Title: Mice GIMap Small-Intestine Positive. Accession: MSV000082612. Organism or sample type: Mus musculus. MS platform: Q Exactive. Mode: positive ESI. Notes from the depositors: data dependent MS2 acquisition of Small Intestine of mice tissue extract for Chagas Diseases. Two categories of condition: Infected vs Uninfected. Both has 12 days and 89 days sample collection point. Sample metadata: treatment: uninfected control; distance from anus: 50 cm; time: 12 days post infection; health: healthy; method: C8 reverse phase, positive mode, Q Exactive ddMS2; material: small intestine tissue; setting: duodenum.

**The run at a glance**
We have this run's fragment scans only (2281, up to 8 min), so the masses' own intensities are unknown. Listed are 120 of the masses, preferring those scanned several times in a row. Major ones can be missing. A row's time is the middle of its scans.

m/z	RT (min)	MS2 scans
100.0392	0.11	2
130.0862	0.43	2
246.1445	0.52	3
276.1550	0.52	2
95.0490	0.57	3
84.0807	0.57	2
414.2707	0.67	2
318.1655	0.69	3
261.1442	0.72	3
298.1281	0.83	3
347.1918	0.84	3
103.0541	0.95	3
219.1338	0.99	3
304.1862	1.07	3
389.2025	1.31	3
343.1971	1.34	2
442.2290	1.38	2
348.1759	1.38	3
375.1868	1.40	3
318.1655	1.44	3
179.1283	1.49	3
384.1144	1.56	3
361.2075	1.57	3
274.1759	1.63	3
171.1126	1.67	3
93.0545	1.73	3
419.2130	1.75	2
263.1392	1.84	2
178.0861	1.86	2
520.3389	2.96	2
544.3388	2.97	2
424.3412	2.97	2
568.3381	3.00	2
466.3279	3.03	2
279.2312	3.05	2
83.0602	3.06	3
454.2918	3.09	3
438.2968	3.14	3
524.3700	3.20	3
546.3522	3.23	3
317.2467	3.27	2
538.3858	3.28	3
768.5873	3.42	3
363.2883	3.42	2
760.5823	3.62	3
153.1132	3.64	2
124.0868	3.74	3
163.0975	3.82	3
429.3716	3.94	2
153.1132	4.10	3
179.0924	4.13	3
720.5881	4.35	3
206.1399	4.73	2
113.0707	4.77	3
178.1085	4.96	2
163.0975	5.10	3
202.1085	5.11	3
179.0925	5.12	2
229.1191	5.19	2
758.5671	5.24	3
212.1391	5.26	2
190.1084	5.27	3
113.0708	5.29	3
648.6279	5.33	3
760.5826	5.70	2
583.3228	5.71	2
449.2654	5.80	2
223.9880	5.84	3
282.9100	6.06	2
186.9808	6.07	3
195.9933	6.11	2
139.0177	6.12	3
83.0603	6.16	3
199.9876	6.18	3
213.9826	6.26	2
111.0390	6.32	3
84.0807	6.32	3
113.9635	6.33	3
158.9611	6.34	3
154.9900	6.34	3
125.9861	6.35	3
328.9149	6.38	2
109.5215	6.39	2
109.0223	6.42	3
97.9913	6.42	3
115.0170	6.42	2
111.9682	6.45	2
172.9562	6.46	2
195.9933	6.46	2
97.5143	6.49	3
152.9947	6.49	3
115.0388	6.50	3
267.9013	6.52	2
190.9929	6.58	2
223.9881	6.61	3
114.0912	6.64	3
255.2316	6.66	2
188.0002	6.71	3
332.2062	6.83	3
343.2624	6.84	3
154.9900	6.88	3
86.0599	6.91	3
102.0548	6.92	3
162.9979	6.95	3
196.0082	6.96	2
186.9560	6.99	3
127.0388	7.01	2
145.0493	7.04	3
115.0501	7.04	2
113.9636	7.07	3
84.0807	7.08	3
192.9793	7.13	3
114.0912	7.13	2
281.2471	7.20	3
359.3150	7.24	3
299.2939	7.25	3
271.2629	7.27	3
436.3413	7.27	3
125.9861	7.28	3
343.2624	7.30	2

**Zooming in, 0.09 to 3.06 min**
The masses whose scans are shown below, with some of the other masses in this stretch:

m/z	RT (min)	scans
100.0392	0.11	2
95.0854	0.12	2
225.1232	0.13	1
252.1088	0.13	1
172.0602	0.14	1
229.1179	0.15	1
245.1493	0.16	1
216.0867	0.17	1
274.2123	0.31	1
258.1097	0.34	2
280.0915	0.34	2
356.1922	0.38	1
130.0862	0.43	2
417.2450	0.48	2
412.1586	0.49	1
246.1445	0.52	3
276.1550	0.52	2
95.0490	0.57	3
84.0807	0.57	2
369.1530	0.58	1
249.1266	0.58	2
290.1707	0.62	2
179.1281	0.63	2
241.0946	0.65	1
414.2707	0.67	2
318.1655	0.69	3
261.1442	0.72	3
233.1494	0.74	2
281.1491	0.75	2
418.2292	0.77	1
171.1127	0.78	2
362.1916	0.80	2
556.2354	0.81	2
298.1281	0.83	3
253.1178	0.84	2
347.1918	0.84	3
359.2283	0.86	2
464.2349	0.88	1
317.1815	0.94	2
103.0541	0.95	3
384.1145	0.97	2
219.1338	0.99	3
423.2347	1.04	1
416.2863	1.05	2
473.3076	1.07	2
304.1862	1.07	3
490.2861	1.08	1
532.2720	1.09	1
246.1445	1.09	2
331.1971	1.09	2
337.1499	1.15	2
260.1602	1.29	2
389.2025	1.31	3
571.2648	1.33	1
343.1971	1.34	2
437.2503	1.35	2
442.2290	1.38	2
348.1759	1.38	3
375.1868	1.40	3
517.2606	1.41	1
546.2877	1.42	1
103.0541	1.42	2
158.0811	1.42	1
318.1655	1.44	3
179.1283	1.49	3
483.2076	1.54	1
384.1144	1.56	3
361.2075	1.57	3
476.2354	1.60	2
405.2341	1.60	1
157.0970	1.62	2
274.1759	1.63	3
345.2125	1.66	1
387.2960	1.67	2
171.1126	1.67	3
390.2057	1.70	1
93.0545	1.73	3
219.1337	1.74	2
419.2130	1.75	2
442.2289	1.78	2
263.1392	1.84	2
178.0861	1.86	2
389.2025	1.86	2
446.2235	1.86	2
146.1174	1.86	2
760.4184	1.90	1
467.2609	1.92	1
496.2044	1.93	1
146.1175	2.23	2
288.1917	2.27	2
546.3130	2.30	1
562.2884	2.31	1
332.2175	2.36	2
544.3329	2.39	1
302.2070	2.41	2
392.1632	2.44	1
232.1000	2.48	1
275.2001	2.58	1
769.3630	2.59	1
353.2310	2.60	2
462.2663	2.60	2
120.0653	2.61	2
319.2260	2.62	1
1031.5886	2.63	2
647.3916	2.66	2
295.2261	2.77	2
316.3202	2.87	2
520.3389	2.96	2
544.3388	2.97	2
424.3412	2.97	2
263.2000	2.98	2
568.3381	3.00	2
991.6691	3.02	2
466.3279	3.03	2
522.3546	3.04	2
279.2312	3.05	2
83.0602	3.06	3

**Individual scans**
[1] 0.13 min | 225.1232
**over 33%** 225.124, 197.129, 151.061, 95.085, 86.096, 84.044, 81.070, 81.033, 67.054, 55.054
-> Composition C11H17N2O3+; not identified further.
Peak assignments:
m/z 55.054 C4H7+
m/z 67.054 C5H7+
m/z 81.033 C5H5O+
m/z 81.070 C6H9+
m/z 84.044 C4H6NO+
m/z 86.096 C5H12N+
m/z 95.085 C7H11+
m/z 197.129 C10H17N2O2+
m/z 225.124 C11H17N2O3+ (precursor)

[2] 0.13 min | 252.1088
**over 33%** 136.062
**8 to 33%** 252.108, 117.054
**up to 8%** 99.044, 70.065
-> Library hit: Deoxyadenosine; C10H13N5O3; [M+H]+; Nc1ncnc2c1ncn2C1CC(O)C(CO)O1. The spectrum does not separate it from cordycepin (Nc1ncnc2c1ncn2C1OC(CO)CC1O).
Peak assignments:
m/z 99.044 C5H7O2+
m/z 117.054 C5H9O3+
m/z 136.062 C5H6N5+
m/z 252.108 C10H14N5O3+ (precursor)

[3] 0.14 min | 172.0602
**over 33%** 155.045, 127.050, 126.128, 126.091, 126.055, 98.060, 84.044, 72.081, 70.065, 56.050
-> Composition C7H10NO4+; not identified further. Likely class: Carboxylic acids and derivatives.
Peak assignments:
m/z 56.050 C3H6N+
m/z 70.065 C4H8N+
m/z 72.081 C4H10N+
m/z 84.044 C4H6NO+
m/z 98.060 C5H8NO+
m/z 126.055 C6H8NO2+
Structure candidates, most likely first:
N-acetyl-dl-glutamic acid, CC(=O)NC(CCC(=O)O)C(=O)O as [M+H-H2O]+: 0.24
2-(ethynylamino)pentanedioic acid, C#CNC(CCC(=O)O)C(=O)O as [M+H]+: 0.06
CC(=O)C(=O)NC(C(=O)O)C(C)O as [M+H-H2O]+ (in silico): 0.04
other: 0.66

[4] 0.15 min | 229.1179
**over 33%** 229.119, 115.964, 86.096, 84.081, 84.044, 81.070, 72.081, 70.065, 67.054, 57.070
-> Composition C10H17N2O4+; not identified further.
Peak assignments:
m/z 57.070 C4H9+
m/z 67.054 C5H7+
m/z 70.065 C4H8N+
m/z 72.081 C4H10N+
m/z 81.070 C6H9+
m/z 84.044 C4H6NO+
m/z 84.081 C5H10N+
m/z 86.096 C5H12N+
m/z 229.119 C10H17N2O4+ (precursor)

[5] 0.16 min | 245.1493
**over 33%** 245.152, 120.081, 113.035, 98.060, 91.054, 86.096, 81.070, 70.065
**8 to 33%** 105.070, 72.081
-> Composition C11H21N2O4+; not identified further. A better scan would help confirm this.
Peak assignments:
m/z 70.065 C4H8N+
m/z 72.081 C4H10N+
m/z 81.070 C6H9+
m/z 86.096 C5H12N+
m/z 91.054 C7H7+
m/z 98.060 C5H8NO+
m/z 105.070 C8H9+
m/z 113.035 C4H5N2O2+
m/z 120.081 C8H10N+
m/z 245.152 C11H21N2O4+ (precursor)

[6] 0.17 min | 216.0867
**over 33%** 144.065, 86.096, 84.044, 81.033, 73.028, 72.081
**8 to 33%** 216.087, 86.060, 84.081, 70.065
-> Composition C9H14NO5+; not identified further.
Peak assignments:
m/z 70.065 C4H8N+
m/z 72.081 C4H10N+
m/z 73.028 C3H5O2+
m/z 81.033 C5H5O+
m/z 84.044 C4H6NO+
m/z 84.081 C5H10N+
m/z 86.060 C4H8NO+
m/z 86.096 C5H12N+
m/z 144.065 C6H10NO3+
m/z 216.087 C9H14NO5+ (precursor)

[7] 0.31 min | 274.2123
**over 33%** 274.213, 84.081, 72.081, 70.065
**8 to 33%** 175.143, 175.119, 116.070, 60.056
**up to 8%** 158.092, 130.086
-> Tentative composition C13H28N3O3+. This spectrum alone may not be enough to confirm it.
Peak assignments:
m/z 70.065 C4H8N+
m/z 72.081 C4H10N+
m/z 84.081 C5H10N+
m/z 116.070 C5H10NO2+
m/z 130.086 C6H12NO2+
m/z 158.092 C6H12N3O2+
m/z 175.143 C8H19N2O2+
m/z 274.213 C13H28N3O3+ (precursor)
Structure candidates for C13H27N3O3 [M+H]+, most likely first:
CC(C)C(NC(=O)C(N)CCCCN(C)C)C(=O)O (in silico): 0.11
other: 0.89

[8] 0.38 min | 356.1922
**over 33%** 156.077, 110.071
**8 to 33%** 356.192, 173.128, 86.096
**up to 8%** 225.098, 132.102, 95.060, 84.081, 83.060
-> [M+H]+ of C15H25N5O5; a weak lead is CC(C)CC(NC(=O)C(N)CO)C(=O)NC(Cc1cnc[nH]1)C(=O)O or something close to it.
Peak assignments:
m/z 83.060 C4H7N2+
m/z 84.081 C5H10N+
m/z 86.096 C5H12N+
m/z 95.060 C5H7N2+
m/z 110.071 C5H8N3+
m/z 132.102 C6H14NO2+
m/z 156.077 C6H10N3O2+
m/z 173.128 C8H17N2O2+
m/z 225.098 C9H13N4O3+
m/z 356.192 C15H26N5O5+ (precursor)

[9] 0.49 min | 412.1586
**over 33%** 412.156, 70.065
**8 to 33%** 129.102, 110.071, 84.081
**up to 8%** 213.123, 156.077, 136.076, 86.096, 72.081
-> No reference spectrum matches. Formula: undetermined. Small ions: 156.077 C6H10N3O2+, 136.076 C8H10NO+, 129.102 C6H13N2O+, 110.071 C5H8N3+, 86.096 C5H12N+, 84.081 C5H10N+, 72.081 C4H10N+, 70.065 C4H8N+.

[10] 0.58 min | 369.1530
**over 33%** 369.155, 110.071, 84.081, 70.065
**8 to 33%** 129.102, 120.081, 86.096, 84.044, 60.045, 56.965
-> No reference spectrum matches. Formula: undetermined. Small ions: 129.102 C6H13N2O+, 120.081 C8H10N+, 110.071 C5H8N3+, 86.096 C5H12N+, 84.081 C5H10N+, 84.044 C4H6NO+, 70.065 C4H8N+, 60.045 C2H6NO+.

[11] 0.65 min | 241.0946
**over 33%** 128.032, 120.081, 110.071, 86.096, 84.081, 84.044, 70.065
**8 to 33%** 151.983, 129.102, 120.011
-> Ion C9H18KN2O3+, likely [M+K]+ of C9H18N2O3; structure open. Another ion of the same compound would help confirm this.
Peak assignments:
m/z 70.065 C4H8N+
m/z 84.044 C4H6NO+
m/z 84.081 C5H10N+
m/z 86.096 C5H12N+
m/z 120.081 C8H10N+
m/z 129.102 C6H13N2O+

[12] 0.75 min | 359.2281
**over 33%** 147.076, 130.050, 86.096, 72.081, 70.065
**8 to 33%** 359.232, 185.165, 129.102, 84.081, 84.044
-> [M+H]+ of C16H30N4O5; a weak lead is Leu-Val-Gln, CC(C)CC(N)C(=O)NC(C(=O)NC(CCC(N)=O)C(=O)O)C(C)C or something close to it. Likely class: Polypeptides.
Peak assignments:
m/z 70.065 C4H8N+
m/z 72.081 C4H10N+
m/z 84.044 C4H6NO+
m/z 84.081 C5H10N+
m/z 86.096 C5H12N+
m/z 129.102 C6H13N2O+
m/z 130.050 C5H8NO3+
m/z 147.076 C5H11N2O3+
m/z 185.165 C10H21N2O+
m/z 359.232 C16H31N4O5+ (precursor)

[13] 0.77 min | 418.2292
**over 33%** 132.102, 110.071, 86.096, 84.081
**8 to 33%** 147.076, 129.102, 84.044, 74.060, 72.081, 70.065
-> Ion C17H32N5O7+, likely [M+H]+ of C17H31N5O7; structure open. A better scan would help confirm this.
Peak assignments:
m/z 70.065 C4H8N+
m/z 72.081 C4H10N+
m/z 74.060 C3H8NO+
m/z 84.044 C4H6NO+
m/z 84.081 C5H10N+
m/z 86.096 C5H12N+
m/z 110.071 C5H8N3+
m/z 129.102 C6H13N2O+
m/z 132.102 C6H14NO2+
m/z 147.076 C5H11N2O3+
Structure candidates for C17H31N5O7 [M+H]+, most likely first:
CC(C)CC(NC(=O)C(CCC(N)=O)NC(=O)C(N)CO)C(=O)NC(C)C(=O)O (in silico): 0.13
other: 0.87

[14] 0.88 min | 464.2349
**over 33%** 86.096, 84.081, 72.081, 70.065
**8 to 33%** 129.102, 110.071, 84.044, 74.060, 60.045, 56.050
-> Tentative composition C18H34N5O9+. Another ion of the same compound would help confirm this.
Peak assignments:
m/z 56.050 C3H6N+
m/z 60.045 C2H6NO+
m/z 70.065 C4H8N+
m/z 72.081 C4H10N+
m/z 74.060 C3H8NO+
m/z 84.044 C4H6NO+
m/z 84.081 C5H10N+
m/z 86.096 C5H12N+
m/z 110.071 C5H8N3+
m/z 129.102 C6H13N2O+

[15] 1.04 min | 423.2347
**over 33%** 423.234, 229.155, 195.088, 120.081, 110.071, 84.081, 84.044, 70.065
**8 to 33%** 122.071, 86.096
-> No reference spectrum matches. Tentative formulas, best first: C19H31N6O5+, score 0.17. Small ions: 122.071 C6H8N3+, 120.081 C8H10N+, 110.071 C5H8N3+, 86.096 C5H12N+, 84.081 C5H10N+, 84.044 C4H6NO+, 70.065 C4H8N+.

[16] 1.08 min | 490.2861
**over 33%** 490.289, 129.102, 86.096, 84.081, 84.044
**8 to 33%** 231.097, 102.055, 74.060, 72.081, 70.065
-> Tentative composition C21H40N5O8+.
Peak assignments:
m/z 70.065 C4H8N+
m/z 72.081 C4H10N+
m/z 74.060 C3H8NO+
m/z 84.044 C4H6NO+
m/z 84.081 C5H10N+
m/z 86.096 C5H12N+
m/z 102.055 C4H8NO2+
m/z 129.102 C6H13N2O+
m/z 231.097 C9H15N2O5+
m/z 490.289 C21H40N5O8+ (precursor)

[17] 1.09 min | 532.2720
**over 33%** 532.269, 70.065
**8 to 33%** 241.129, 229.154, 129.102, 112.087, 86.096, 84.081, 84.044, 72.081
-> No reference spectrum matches. Formula: undetermined. Small ions: 129.102 C6H13N2O+, 112.087 C5H10N3+, 86.096 C5H12N+, 84.081 C5H10N+, 84.044 C4H6NO+, 72.081 C4H10N+, 70.065 C4H8N+.

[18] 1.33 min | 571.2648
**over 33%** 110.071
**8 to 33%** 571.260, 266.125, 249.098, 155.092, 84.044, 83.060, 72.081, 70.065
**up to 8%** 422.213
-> [M+H]+ of C23H38N8O7S; a weak lead is CSCCC(NC(=O)C(NC(=O)CNC(=O)C(CCC(N)=O)NC(=O)C(N)Cc1cnc[nH]1)C(C)C)C(=O)O or something close to it.
Peak assignments:
m/z 70.065 C4H8N+
m/z 72.081 C4H10N+
m/z 83.060 C4H7N2+
m/z 84.044 C4H6NO+
m/z 110.071 C5H8N3+
m/z 155.092 C6H11N4O+
m/z 249.098 C11H13N4O3+
m/z 266.125 C11H16N5O3+
m/z 571.260 C23H39N8O7S+ (precursor)

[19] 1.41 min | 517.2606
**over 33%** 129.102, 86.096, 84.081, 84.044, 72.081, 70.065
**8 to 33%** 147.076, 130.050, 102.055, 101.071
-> Tentative composition C21H37N6O9+. This spectrum alone may not be enough to confirm it.
Peak assignments:
m/z 70.065 C4H8N+
m/z 72.081 C4H10N+
m/z 84.044 C4H6NO+
m/z 84.081 C5H10N+
m/z 86.096 C5H12N+
m/z 101.071 C4H9N2O+
m/z 102.055 C4H8NO2+
m/z 129.102 C6H13N2O+
m/z 130.050 C5H8NO3+
m/z 147.076 C5H11N2O3+

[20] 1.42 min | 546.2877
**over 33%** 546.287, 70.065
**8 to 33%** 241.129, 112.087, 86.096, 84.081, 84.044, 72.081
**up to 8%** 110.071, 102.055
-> Ion C22H40N7O9+, likely [M+H]+ of C22H39N7O9; structure open. A better scan would help confirm this.
Peak assignments:
m/z 70.065 C4H8N+
m/z 72.081 C4H10N+
m/z 84.044 C4H6NO+
m/z 84.081 C5H10N+
m/z 86.096 C5H12N+
m/z 102.055 C4H8NO2+
m/z 110.071 C5H8N3+
m/z 112.087 C5H10N3+
m/z 241.129 C10H17N4O3+
m/z 546.287 C22H40N7O9+ (precursor)

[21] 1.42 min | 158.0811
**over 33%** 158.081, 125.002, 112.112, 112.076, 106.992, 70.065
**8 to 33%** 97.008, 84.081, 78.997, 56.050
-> Composition C7H12NO3+; not identified further.
Peak assignments:
m/z 56.050 C3H6N+
m/z 70.065 C4H8N+
m/z 84.081 C5H10N+
m/z 112.076 C6H10NO+
m/z 158.081 C7H12NO3+ (precursor)

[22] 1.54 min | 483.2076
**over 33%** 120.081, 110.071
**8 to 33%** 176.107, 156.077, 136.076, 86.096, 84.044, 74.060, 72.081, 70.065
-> Ion C21H31N4O9+, likely [M+H]+ of C21H30N4O9; structure open. Likely class: Polypeptides.
Peak assignments:
m/z 70.065 C4H8N+
m/z 72.081 C4H10N+
m/z 74.060 C3H8NO+
m/z 84.044 C4H6NO+
m/z 86.096 C5H12N+
m/z 110.071 C5H8N3+
m/z 120.081 C8H10N+
m/z 136.076 C8H10NO+
m/z 156.077 C6H10N3O2+
m/z 176.107 C11H14NO+
Structure candidates for C21H30N4O9 [M+H]+, most likely first:
CC(O)C(NC(=O)C(CCC(=O)O)NC(=O)C(N)Cc1ccccc1)C(=O)NC(CO)C(=O)O (in silico): 0.09
CC(O)C(NC(=O)C(N)Cc1ccccc1)C(=O)NC(CCC(=O)O)C(=O)NC(CO)C(=O)O (in silico): 0.05
other: 0.86

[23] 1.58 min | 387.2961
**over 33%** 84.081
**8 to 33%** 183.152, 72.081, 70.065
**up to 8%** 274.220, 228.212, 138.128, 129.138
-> Ion C19H39N4O4+, likely [M+H]+ of C19H38N4O4; structure open. Likely class: Carboxylic acids and derivatives.
Peak assignments:
m/z 70.065 C4H8N+
m/z 72.081 C4H10N+
m/z 84.081 C5H10N+
m/z 129.138 C7H17N2+
m/z 138.128 C9H16N+
Structure candidates for C19H38N4O4 [M+H]+, most likely first:
CCC(C)C(NC(=O)C(NC(=O)C(N)CCCCN(C)C)C(C)C)C(=O)O (in silico): 0.05
CC(C)CC(NC(=O)C(NC(=O)C(N)CCCCN(C)C)C(C)C)C(=O)O (in silico): 0.05
other: 0.90

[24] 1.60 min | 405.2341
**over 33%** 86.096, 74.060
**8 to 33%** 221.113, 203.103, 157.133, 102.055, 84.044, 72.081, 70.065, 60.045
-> Tentative composition C17H33N4O7+.
Peak assignments:
m/z 60.045 C2H6NO+
m/z 70.065 C4H8N+
m/z 72.081 C4H10N+
m/z 74.060 C3H8NO+
m/z 84.044 C4H6NO+
m/z 86.096 C5H12N+
m/z 102.055 C4H8NO2+
m/z 157.133 C8H17N2O+
m/z 203.103 C8H15N2O4+
m/z 221.113 C8H17N2O5+

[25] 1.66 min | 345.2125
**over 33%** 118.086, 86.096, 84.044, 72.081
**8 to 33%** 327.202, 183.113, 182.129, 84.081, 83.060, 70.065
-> [M+H]+ of C15H28N4O5; a weak lead is Gln-Val-Val, CC(C)C(NC(=O)C(NC(=O)C(N)CCC(N)=O)C(C)C)C(=O)O or something close to it.
Peak assignments:
m/z 70.065 C4H8N+
m/z 72.081 C4H10N+
m/z 83.060 C4H7N2+
m/z 84.044 C4H6NO+
m/z 84.081 C5H10N+
m/z 86.096 C5H12N+
m/z 118.086 C5H12NO2+
m/z 182.129 C9H16N3O+
m/z 183.113 C9H15N2O2+
m/z 327.202 C15H27N4O4+
Structure candidates for C15H28N4O5 [M+H]+, most likely first:
Gln-Val-Val, CC(C)C(NC(=O)C(NC(=O)C(N)CCC(N)=O)C(C)C)C(=O)O: 0.39
other: 0.61

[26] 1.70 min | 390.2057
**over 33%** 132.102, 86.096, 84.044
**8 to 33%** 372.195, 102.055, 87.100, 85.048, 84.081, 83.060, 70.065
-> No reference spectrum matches. Tentative formulas, best first: C17H32N3O5S+, score 0.26. Mass differences fit H2O to 372.195. Small ions: 132.102 C6H14NO2+, 102.055 C4H8NO2+, 86.096 C5H12N+, 84.081 C5H10N+, 84.044 C4H6NO+, 83.060 C4H7N2+, 70.065 C4H8N+.

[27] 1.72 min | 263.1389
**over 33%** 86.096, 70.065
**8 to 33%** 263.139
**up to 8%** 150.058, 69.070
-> Tentative composition C14H19N2O3+. Possibly formed in the source.
Peak assignments:
m/z 69.070 C5H9+
m/z 70.065 C4H8N+
m/z 86.096 C5H12N+
m/z 263.139 C14H19N2O3+ (precursor)

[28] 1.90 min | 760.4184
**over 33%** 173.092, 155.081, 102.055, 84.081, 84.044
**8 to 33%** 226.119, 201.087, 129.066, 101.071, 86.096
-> Tentative composition C32H58N9O12+. Likely class: Carboxylic acids and derivatives.
Peak assignments:
m/z 84.044 C4H6NO+
m/z 84.081 C5H10N+
m/z 86.096 C5H12N+
m/z 101.071 C4H9N2O+
m/z 102.055 C4H8NO2+
m/z 129.066 C5H9N2O2+
m/z 155.081 C7H11N2O2+
m/z 173.092 C7H13N2O3+
m/z 201.087 C8H13N2O4+
m/z 226.119 C10H16N3O3+

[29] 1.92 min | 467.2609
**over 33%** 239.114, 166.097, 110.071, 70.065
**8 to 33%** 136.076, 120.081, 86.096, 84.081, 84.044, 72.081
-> Ion C21H35N6O6+, likely [M+H]+ of C21H34N6O6; structure open.
Peak assignments:
m/z 70.065 C4H8N+
m/z 72.081 C4H10N+
m/z 84.044 C4H6NO+
m/z 84.081 C5H10N+
m/z 86.096 C5H12N+
m/z 110.071 C5H8N3+
m/z 120.081 C8H10N+
m/z 136.076 C8H10NO+
m/z 166.097 C8H12N3O+
m/z 239.114 C10H15N4O3+
Structure candidates for C21H34N6O6 [M+H]+, most likely first:
CC(C)CC(N)C(=O)NC(Cc1cnc[nH]1)C(=O)NC(C(=O)N1CCCC1C(=O)O)C(C)O (in silico): 0.08
CCC(C)C(N)C(=O)NC(Cc1cnc[nH]1)C(=O)NC(C(=O)N1CCCC1C(=O)O)C(C)O (in silico): 0.04
other: 0.88

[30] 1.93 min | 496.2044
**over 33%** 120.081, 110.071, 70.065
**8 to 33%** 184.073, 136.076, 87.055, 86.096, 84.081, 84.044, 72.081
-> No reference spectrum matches. Formula: undetermined. Small ions: 136.076 C8H10NO+, 120.081 C8H10N+, 110.071 C5H8N3+, 87.055 C3H7N2O+, 86.096 C5H12N+, 84.081 C5H10N+, 84.044 C4H6NO+, 72.081 C4H10N+, 70.065 C4H8N+.

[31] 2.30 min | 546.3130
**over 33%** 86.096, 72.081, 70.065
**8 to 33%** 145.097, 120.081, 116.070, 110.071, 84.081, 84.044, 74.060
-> Tentative composition C24H44N5O9+.
Peak assignments:
m/z 70.065 C4H8N+
m/z 72.081 C4H10N+
m/z 74.060 C3H8NO+
m/z 84.044 C4H6NO+
m/z 84.081 C5H10N+
m/z 86.096 C5H12N+
m/z 110.071 C5H8N3+
m/z 116.070 C5H10NO2+
m/z 120.081 C8H10N+
m/z 145.097 C6H13N2O2+

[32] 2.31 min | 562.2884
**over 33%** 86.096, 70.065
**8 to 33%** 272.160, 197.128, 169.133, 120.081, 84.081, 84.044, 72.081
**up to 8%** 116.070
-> Tentative composition C24H44N5O8S+. A better scan would help confirm this.
Peak assignments:
m/z 70.065 C4H8N+
m/z 72.081 C4H10N+
m/z 84.044 C4H6NO+
m/z 84.081 C5H10N+
m/z 86.096 C5H12N+
m/z 116.070 C5H10NO2+
m/z 120.081 C8H10N+
m/z 169.133 C9H17N2O+
m/z 197.128 C10H17N2O2+
m/z 272.160 C12H22N3O4+

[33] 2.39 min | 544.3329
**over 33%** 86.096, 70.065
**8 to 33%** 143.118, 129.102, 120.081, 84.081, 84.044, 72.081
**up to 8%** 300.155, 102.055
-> Tentative composition C25H46N5O8+.
Peak assignments:
m/z 70.065 C4H8N+
m/z 72.081 C4H10N+
m/z 84.044 C4H6NO+
m/z 84.081 C5H10N+
m/z 86.096 C5H12N+
m/z 102.055 C4H8NO2+
m/z 120.081 C8H10N+
m/z 129.102 C6H13N2O+
m/z 143.118 C7H15N2O+
m/z 300.155 C13H22N3O5+

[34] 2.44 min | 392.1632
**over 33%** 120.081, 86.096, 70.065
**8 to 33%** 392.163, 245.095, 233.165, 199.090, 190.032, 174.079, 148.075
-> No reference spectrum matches. Tentative formulas, best first: C19H26N3O4S+, score 0.73. The first would be C19H25N3O4S as [M+H]+. Under C19H26N3O4S+: peaks explained: 233.165 C14H21N2O+, 199.090 C9H15N2OS+, 190.032 C10H8NOS+, 148.075 C9H10NO+, 120.081 C8H10N+, 86.096 C5H12N+, 70.065 C4H8N+.

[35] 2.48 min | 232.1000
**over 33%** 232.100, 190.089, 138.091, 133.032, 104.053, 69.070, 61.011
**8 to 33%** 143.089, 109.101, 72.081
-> Composition C10H18NO3S+; not identified further. Likely class: Carboxylic acids and derivatives. A better scan would help confirm this.
Peak assignments:
m/z 61.011 C2H5S+
m/z 69.070 C5H9+
m/z 72.081 C4H10N+
m/z 104.053 C4H10NS+
m/z 109.101 C8H13+
m/z 133.032 C5H9O2S+
m/z 138.091 C8H12NO+
m/z 143.089 C8H15S+
m/z 190.089 C8H16NO2S+
m/z 232.100 C10H18NO3S+ (precursor)
Structure candidates for C10H17NO3S [M+H]+, most likely first:
CSCCC(NC(C)=CC(C)=O)C(=O)O (in silico): 0.14
other: 0.86

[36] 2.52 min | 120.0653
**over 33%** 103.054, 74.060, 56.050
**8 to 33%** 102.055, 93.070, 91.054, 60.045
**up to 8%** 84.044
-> Ion C4H10NO3+, likely [M+H]+ of C4H9NO3; structure open. Likely class: Carboxylic acids and derivatives.
Peak assignments:
m/z 56.050 C3H6N+
m/z 60.045 C2H6NO+
m/z 74.060 C3H8NO+
m/z 84.044 C4H6NO+
m/z 102.055 C4H8NO2+
Structure candidates for C4H9NO3 [M+H]+, most likely first:
threonine, CC(O)C(N)C(=O)O: 0.44
O=C(O)CNCCO: 0.07
other: 0.49

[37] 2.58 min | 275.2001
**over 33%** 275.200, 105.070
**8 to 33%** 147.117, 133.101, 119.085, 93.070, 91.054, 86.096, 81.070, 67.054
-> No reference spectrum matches. Formula: undetermined. Small ions: 147.117 C11H15+, 133.101 C10H13+, 119.085 C9H11+, 105.070 C8H9+, 93.070 C7H9+, 91.054 C7H7+, 86.096 C5H12N+, 81.070 C6H9+, 67.054 C5H7+.

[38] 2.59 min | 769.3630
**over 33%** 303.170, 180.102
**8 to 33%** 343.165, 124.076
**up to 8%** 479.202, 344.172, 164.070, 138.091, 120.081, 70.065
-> Tentative composition C39H53N4O12+.
Peak assignments:
m/z 70.065 C4H8N+
m/z 120.081 C8H10N+
m/z 124.076 C7H10NO+
m/z 138.091 C8H12NO+
m/z 164.070 C9H10NO2+
m/z 180.102 C10H14NO2+
m/z 303.170 C17H23N2O3+
m/z 343.165 C19H23N2O4+
m/z 479.202 C23H31N2O9+

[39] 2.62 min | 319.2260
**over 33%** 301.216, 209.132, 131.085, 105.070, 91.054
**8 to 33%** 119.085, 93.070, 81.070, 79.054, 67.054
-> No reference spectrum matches. Formula: undetermined. Mass differences fit H2O to 301.216. Small ions: 131.085 C10H11+, 119.085 C9H11+, 105.070 C8H9+, 93.070 C7H9+, 91.054 C7H7+, 81.070 C6H9+, 79.054 C6H7+, 67.054 C5H7+.

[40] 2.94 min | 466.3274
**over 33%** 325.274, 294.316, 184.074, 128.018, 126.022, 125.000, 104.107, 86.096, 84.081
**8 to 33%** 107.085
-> A weak lead: LPC O-15:1, C23H48NO6P, [M+H]+.
Peak assignments:
m/z 84.081 C5H10N+
m/z 86.096 C5H12N+
m/z 104.107 C5H14NO+
m/z 107.085 C8H11+
m/z 125.000 C2H6O4P+
m/z 184.074 C5H15NO4P+
m/z 294.316 C20H40N+
m/z 325.274 C20H37O3+

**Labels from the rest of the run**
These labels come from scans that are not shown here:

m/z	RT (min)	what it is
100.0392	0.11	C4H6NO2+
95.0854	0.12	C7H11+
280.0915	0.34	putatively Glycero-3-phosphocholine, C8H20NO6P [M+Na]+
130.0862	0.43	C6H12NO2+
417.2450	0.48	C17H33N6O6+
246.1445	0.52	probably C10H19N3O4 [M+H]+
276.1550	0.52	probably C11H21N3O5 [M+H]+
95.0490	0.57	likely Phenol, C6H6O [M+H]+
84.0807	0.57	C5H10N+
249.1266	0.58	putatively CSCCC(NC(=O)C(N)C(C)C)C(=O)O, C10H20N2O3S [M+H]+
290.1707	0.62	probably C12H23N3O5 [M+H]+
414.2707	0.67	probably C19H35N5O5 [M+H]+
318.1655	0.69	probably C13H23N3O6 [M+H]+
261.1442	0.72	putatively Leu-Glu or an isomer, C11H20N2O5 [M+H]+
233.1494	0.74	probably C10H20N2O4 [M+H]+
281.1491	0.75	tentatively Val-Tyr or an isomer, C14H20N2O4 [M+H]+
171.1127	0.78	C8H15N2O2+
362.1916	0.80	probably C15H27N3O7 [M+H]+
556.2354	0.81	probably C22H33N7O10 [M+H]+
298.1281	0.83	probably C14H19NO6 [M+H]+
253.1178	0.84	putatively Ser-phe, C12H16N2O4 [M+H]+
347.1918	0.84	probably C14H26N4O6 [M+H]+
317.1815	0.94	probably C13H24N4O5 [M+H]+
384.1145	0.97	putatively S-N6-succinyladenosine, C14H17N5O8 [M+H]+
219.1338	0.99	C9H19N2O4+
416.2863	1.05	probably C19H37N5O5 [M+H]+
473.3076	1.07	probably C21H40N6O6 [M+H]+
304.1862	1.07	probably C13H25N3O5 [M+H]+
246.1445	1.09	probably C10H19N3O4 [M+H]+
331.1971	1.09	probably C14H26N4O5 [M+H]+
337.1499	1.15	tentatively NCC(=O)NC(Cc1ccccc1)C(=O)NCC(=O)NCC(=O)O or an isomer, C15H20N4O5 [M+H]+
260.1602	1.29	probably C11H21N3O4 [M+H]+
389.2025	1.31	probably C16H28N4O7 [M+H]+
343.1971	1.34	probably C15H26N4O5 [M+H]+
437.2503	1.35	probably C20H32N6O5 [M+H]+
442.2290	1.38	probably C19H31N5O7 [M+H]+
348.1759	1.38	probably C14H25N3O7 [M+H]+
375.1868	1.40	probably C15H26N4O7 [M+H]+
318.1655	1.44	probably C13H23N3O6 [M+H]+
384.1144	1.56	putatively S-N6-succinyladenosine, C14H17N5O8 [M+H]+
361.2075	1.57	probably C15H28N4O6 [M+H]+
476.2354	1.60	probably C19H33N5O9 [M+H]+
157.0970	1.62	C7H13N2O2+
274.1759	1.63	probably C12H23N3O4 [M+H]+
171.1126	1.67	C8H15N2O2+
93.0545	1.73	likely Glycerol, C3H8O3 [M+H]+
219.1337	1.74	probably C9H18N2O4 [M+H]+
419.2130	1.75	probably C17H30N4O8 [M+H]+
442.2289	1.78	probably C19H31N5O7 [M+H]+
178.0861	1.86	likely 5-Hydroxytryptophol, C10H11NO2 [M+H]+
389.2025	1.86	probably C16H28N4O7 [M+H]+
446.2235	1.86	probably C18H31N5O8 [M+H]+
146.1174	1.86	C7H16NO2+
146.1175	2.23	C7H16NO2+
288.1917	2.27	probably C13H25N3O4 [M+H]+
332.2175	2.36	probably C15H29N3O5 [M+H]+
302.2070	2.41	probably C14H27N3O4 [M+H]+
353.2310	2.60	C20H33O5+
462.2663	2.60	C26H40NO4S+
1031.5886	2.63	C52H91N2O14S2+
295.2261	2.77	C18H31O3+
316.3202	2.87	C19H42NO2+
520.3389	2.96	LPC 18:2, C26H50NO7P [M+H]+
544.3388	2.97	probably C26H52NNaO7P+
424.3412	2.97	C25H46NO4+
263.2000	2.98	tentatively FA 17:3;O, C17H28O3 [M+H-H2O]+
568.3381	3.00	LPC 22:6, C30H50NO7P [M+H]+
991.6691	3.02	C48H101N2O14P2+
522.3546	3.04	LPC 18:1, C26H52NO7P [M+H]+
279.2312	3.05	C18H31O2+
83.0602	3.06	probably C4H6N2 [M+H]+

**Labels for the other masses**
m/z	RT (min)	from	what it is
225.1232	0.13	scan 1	C11H17N2O3+
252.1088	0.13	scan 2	putatively Deoxyadenosine or an isomer, C10H13N5O3 [M+H]+
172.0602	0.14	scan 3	C7H10NO4+
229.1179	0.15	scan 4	C10H17N2O4+
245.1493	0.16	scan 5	probably C11H21N2O4+
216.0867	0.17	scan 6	C9H14NO5+
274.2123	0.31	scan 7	tentatively C13H28N3O3+
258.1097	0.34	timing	probably [M+H]+ of the molecule that gives 280.0915 (putatively Glycero-3-phosphocholine)
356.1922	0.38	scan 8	tentatively CC(C)CC(NC(=O)C(N)CO)C(=O)NC(Cc1cnc[nH]1)C(=O)O or an isomer, C15H25N5O5 [M+H]+
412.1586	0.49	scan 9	not assigned
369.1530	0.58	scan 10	not assigned
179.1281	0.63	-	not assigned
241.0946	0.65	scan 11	probably C9H18N2O3 [M+K]+
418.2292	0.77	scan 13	probably C17H31N5O7 [M+H]+
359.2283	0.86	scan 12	tentatively Leu-Val-Gln or an isomer, C16H30N4O5 [M+H]+
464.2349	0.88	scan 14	tentatively C18H34N5O9+
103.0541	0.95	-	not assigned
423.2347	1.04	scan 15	not assigned
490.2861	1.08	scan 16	tentatively C21H40N5O8+
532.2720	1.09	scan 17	not assigned
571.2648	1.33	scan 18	tentatively CSCCC(NC(=O)C(NC(=O)CNC(=O)C(CCC(N)=O)NC(=O)C(N)Cc1cnc[nH]1)C(C)C)C(=O)O or an isomer, C23H38N8O7S [M+H]+
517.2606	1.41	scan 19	tentatively C21H37N6O9+
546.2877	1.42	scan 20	probably C22H39N7O9 [M+H]+
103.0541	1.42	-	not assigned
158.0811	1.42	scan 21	C7H12NO3+
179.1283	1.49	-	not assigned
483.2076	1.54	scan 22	probably C21H30N4O9 [M+H]+
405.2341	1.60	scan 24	tentatively C17H33N4O7+
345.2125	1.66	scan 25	tentatively Gln-Val-Val or an isomer, C15H28N4O5 [M+H]+
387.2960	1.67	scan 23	probably C19H38N4O4 [M+H]+
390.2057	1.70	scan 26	not assigned
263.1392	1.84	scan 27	tentatively C14H19N2O3+
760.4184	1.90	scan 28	tentatively C32H58N9O12+
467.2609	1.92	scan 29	probably C21H34N6O6 [M+H]+
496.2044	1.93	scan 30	not assigned
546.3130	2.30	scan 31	tentatively C24H44N5O9+
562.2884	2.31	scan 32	tentatively C24H44N5O8S+
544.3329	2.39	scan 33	tentatively C25H46N5O8+
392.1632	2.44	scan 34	not assigned
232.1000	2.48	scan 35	probably C10H18NO3S+
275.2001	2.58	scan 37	not assigned
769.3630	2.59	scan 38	tentatively C39H53N4O12+
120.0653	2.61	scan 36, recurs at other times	probably C4H9NO3 [M+H]+ (perhaps background, or a peak's tail)
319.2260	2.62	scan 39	not assigned
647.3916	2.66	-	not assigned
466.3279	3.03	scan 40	tentatively LPC O-15:1, C23H48NO6P [M+H]+

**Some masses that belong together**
- At 0.34 min, 2 masses probably come from one molecule, putatively Glycero-3-phosphocholine (C8H20NO6P): 280.0915 [M+Na]+ and 258.1097 [M+H]+.